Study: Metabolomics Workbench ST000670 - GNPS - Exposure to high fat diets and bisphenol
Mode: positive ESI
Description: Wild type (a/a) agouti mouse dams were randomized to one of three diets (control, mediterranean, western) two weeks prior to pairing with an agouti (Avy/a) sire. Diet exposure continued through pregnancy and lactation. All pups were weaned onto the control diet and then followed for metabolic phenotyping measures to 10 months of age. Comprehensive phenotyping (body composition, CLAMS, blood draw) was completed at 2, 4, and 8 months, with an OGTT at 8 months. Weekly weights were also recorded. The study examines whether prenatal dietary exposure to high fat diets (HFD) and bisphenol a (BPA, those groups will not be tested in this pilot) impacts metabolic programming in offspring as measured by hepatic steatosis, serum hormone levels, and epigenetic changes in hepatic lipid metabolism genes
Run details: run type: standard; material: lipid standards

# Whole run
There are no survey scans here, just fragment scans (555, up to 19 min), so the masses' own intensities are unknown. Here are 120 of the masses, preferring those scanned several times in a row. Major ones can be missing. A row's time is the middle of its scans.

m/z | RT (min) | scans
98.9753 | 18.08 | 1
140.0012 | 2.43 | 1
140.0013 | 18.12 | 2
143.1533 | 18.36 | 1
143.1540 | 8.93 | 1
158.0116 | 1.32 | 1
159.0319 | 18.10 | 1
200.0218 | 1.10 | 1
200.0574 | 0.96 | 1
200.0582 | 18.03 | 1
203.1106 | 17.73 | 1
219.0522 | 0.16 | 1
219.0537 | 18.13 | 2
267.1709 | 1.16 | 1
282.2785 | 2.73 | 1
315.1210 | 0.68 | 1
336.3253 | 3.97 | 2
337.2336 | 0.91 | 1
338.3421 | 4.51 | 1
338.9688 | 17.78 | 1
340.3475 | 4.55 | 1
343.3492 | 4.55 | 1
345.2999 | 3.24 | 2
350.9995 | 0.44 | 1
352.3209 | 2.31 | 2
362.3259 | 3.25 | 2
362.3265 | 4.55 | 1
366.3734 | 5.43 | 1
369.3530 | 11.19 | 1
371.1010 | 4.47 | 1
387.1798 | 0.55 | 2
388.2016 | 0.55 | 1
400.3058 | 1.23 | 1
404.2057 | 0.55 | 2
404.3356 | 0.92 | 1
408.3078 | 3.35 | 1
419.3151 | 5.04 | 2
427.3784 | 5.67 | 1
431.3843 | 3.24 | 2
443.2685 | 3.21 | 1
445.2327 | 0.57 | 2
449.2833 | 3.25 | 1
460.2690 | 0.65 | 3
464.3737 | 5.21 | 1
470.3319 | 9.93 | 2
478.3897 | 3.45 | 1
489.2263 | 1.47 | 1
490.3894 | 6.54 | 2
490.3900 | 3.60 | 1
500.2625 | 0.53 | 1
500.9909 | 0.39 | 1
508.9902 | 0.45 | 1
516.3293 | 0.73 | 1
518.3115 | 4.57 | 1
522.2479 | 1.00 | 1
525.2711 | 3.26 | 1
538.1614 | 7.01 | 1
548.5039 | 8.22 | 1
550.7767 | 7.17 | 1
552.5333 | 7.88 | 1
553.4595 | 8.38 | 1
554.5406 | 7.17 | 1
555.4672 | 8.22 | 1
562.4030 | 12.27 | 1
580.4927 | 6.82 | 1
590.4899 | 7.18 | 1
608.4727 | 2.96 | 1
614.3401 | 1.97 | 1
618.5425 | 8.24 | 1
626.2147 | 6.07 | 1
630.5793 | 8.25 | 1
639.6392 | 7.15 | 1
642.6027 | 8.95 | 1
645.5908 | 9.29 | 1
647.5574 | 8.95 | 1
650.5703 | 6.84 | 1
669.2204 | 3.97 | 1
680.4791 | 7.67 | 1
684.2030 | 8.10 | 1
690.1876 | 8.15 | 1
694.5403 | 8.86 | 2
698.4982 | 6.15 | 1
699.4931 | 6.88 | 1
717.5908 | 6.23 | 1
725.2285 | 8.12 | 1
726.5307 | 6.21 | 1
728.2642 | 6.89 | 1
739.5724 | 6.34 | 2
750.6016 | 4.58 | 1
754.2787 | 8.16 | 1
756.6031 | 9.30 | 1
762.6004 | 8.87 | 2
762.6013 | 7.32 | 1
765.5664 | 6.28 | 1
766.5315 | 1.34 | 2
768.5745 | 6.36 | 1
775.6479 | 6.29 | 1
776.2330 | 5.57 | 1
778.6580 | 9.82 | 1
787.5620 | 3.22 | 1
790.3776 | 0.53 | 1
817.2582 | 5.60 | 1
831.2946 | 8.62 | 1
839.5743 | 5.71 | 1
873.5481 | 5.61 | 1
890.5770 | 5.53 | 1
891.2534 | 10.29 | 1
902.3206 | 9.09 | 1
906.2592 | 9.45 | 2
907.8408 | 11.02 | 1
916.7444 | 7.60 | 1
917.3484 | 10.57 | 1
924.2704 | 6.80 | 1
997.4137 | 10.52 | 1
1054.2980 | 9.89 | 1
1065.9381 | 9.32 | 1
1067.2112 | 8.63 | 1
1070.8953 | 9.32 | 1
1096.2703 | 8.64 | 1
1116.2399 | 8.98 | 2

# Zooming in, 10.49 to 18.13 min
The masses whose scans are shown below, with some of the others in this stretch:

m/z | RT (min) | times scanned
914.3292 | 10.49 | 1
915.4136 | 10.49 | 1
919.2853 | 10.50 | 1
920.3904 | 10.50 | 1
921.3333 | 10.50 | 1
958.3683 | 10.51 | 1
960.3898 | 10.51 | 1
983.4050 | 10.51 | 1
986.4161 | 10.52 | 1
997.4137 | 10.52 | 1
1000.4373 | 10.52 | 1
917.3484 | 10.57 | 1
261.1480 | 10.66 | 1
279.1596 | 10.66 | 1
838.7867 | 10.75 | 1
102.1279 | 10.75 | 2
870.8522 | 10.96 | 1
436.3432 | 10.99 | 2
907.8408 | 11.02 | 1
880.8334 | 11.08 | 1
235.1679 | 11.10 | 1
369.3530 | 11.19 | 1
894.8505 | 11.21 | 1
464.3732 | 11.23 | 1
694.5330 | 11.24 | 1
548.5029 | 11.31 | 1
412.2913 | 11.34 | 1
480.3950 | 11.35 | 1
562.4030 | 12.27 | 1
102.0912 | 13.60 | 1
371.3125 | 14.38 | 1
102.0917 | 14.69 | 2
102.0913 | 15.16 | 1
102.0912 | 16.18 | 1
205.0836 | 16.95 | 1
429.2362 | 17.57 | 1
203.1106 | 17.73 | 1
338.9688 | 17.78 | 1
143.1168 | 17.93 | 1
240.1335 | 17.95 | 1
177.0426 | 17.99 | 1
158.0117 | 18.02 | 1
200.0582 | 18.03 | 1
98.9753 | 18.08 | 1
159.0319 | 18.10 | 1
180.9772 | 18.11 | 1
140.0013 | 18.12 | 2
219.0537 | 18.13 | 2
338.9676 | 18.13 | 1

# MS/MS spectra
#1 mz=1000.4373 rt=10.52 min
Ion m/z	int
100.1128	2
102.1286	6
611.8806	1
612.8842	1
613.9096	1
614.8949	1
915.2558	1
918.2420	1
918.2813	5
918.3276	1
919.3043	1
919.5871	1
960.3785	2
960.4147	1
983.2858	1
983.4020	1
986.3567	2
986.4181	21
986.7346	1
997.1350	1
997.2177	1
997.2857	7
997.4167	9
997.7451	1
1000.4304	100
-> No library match. Formula: undetermined. Small ions: 102.1286 C6H16N+, 100.1128 C6H14N+.

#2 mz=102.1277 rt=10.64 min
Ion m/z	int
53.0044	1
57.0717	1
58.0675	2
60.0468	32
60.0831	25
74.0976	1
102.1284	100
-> Ion formula probably C6H16N+.

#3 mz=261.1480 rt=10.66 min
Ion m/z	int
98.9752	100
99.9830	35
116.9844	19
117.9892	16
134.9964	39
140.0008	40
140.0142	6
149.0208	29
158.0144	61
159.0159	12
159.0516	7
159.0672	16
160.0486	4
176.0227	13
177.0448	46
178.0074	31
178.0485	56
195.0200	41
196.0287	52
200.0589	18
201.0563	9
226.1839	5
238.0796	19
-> Composition C16H21O3+; not identified further. Another ion of the same compound would help confirm this. Some main peaks are unassigned, so the spectrum may be mixed.

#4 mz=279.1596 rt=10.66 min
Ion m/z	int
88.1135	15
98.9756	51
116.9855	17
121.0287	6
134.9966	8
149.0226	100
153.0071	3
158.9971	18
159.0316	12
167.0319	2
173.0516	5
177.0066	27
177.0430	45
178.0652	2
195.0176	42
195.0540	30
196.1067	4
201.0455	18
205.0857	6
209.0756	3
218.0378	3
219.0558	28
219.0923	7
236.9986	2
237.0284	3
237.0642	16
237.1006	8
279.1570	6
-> Assigned product ions: 205.0857 C12H13O3+, 149.0226 C8H5O3+, 121.0287 C7H5O2+. Likely formula C16H22O4 ([M+H]+, ion C16H23O4+). Some main peaks are unassigned, so the spectrum may be mixed.

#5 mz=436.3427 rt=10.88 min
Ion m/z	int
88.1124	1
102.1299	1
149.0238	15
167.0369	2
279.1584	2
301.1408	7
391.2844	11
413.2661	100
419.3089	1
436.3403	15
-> Composition C26H46NO4+; not identified further. A better scan would help confirm this. Some main peaks are unassigned, so the spectrum may be mixed.

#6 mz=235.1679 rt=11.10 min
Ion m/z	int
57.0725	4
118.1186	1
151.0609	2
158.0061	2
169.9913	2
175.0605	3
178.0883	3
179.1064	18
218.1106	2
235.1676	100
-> Ion formula probably C15H23O2+. The call may need more than this one scan.
Possible structures for C15H22O2 [M+H]+ (probability):
3,5-Ditert-butyl-4-hydroxybenzaldehyde, CC(C)(C)c1cc(C=O)cc(C(C)(C)C)c1O (0.49)
3,5-Di-tert-butylsalicylaldehyde, CC(C)(C)c1cc(C=O)c(O)c(C(C)(C)C)c1 (0.10)
not listed (0.41)

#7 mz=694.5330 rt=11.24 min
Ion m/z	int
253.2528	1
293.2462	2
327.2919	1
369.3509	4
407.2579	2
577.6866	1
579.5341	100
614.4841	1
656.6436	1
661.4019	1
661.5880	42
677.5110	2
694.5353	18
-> Composition C37H77NO8P+; not identified further.

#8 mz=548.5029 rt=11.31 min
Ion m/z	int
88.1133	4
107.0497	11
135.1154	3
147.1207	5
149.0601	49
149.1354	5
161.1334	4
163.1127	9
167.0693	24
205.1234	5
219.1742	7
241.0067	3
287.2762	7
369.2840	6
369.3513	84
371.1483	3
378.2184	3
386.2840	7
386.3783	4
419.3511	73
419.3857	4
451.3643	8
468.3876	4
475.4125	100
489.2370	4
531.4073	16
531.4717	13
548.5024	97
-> Fragment formulas: 475.4125 C31H55O3+, 419.3511 C27H47O3+, 219.1742 C15H23O+, 167.0693 C9H11O3+, 149.0601 C9H9O2+, 107.0497 C7H7O+. Tentatively Irganox 1076, CCCCCCCCCCCCCCCCCCOC(=O)CCc1cc(C(C)(C)C)c(O)c(C(C)(C)C)c1 or a related isomer (C35H62O3, [M+NH4]+). Class: Fatty Acyls.

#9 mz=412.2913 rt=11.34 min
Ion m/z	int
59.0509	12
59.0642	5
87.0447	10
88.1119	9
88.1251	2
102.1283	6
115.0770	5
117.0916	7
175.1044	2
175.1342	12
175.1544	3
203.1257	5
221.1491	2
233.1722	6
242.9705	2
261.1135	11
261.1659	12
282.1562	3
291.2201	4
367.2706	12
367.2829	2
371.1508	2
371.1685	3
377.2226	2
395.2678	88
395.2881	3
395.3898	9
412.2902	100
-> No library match. Formula: undetermined. Losses from the precursor: CH3NO to 367.2706. Small ions: 117.0916 C6H13O2+, 102.1283 C6H16N+, 88.1119 C5H14N+, 87.0447 C4H7O2+.

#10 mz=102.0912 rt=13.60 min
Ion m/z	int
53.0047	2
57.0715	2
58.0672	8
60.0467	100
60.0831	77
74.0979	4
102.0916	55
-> Ion formula probably C5H12NO+.

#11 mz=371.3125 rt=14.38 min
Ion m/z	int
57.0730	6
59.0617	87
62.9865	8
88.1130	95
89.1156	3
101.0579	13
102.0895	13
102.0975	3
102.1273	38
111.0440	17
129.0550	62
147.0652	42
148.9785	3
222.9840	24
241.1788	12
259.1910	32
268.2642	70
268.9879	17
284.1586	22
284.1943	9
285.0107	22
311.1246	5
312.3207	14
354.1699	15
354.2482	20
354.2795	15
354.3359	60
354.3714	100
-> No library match. Formula: undetermined. Small ions: 129.0550 C6H9O3+, 102.1273 C6H16N+, 88.1130 C5H14N+.

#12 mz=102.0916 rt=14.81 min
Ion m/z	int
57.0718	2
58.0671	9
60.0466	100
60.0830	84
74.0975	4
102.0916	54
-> Ion formula probably C5H12NO+.

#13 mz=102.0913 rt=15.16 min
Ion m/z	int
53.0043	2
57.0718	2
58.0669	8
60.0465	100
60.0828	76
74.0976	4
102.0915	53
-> Ion formula probably C5H12NO+.

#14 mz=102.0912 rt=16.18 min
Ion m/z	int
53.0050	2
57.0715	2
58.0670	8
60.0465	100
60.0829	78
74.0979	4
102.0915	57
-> Ion formula probably C5H12NO+.

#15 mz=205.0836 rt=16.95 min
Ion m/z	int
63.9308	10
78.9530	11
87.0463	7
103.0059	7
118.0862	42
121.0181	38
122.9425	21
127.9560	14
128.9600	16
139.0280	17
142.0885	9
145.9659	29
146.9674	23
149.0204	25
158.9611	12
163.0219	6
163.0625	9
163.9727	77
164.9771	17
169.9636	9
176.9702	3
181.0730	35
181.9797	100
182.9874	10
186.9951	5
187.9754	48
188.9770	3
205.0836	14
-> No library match. Formula: undetermined. Losses from the precursor: C4H8 to 149.0204. Small ions: 118.0862 C5H12NO2+.

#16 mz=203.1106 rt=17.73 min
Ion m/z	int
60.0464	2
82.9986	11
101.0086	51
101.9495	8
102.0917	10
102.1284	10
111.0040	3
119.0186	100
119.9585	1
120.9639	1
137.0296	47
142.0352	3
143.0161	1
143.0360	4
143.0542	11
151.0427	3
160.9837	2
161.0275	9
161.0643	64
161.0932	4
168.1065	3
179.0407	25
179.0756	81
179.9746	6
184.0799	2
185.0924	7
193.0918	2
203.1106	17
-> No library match. Formula: undetermined. Losses from the precursor: C3H6 to 161.0643.

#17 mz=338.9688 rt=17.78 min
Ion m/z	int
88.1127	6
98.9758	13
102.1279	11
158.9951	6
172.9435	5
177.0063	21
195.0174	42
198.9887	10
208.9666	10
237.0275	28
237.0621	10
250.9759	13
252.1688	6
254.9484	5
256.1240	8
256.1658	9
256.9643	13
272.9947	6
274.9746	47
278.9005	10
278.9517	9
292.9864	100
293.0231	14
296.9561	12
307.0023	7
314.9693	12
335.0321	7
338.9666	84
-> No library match. Formula: undetermined. Small ions: 102.1279 C6H16N+, 88.1127 C5H14N+.

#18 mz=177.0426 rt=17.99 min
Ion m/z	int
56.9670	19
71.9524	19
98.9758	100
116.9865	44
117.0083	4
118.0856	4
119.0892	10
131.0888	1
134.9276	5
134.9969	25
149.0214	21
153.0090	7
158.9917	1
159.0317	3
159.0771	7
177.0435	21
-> Reads as calcium adduct ion (CaC5H13O4+). A better scan would help confirm this.

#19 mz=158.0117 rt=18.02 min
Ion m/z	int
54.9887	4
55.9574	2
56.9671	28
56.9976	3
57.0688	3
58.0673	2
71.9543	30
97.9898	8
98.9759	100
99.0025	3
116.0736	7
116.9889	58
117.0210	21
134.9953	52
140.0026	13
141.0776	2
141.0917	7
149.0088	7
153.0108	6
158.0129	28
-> Reads as calcium adduct ion (CaC4H8NO3+).

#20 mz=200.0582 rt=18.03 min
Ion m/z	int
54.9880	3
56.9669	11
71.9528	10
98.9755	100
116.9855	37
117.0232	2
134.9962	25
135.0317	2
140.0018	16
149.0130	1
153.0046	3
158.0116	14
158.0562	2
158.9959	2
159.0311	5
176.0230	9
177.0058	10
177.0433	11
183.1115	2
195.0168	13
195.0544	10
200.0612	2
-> Reads as calcium adduct ion (CaC7H14NO3+).

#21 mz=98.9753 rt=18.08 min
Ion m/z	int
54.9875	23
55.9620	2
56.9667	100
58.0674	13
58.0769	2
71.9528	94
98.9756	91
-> Likely inorganic or metal-containing ion.

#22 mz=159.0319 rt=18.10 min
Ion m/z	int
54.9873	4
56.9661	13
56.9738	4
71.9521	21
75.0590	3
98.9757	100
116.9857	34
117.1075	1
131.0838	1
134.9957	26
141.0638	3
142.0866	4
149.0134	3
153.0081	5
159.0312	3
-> Likely inorganic or metal-containing ion.

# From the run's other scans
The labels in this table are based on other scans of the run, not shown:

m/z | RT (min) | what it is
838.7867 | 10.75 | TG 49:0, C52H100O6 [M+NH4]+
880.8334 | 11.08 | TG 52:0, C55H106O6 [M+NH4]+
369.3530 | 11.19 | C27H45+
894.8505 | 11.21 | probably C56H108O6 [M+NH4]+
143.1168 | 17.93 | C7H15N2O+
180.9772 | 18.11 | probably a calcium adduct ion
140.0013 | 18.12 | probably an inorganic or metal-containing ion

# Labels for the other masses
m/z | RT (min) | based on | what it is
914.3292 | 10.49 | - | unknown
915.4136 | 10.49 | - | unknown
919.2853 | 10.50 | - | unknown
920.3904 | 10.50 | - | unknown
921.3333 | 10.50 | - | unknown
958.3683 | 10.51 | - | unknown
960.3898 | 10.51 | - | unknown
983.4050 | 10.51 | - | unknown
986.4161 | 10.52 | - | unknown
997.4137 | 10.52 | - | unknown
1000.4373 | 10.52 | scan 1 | unknown
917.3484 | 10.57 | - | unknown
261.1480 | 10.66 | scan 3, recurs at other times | probably C16H21O3+ (the spectrum may be mixed) (perhaps background, or a peak's tail)
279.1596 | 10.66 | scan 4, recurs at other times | probably C16H22O4 [M+H]+ (the spectrum may be mixed) (perhaps background, or a peak's tail)
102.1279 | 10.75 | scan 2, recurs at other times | tentatively C6H16N+ (perhaps background, or a peak's tail)
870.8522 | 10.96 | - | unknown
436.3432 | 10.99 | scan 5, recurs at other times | probably C26H46NO4+ (the spectrum may be mixed) (perhaps background, or a peak's tail)
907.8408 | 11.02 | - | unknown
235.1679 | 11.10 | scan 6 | tentatively C15H23O2+
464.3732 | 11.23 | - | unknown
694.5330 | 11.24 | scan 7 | probably C37H77NO8P+
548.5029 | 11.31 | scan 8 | tentatively Irganox 1076 or an isomer, C35H62O3 [M+NH4]+, usually a lab contaminant
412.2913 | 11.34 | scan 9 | unknown
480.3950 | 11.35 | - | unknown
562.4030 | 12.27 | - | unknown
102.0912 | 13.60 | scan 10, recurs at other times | tentatively C5H12NO+ (perhaps background, or a peak's tail)
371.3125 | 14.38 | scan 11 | unknown
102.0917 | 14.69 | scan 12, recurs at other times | tentatively C5H12NO+ (perhaps background, or a peak's tail)
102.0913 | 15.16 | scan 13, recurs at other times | tentatively C5H12NO+ (perhaps background, or a peak's tail)
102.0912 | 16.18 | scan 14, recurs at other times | tentatively C5H12NO+ (perhaps background, or a peak's tail)
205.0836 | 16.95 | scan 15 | unknown
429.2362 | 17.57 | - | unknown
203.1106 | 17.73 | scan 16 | unknown
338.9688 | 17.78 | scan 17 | unknown
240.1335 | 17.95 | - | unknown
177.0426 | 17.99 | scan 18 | probably a calcium adduct ion
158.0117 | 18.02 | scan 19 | probably a calcium adduct ion
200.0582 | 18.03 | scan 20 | probably a calcium adduct ion
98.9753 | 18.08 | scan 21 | probably an inorganic or metal-containing ion
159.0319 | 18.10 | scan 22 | probably an inorganic or metal-containing ion
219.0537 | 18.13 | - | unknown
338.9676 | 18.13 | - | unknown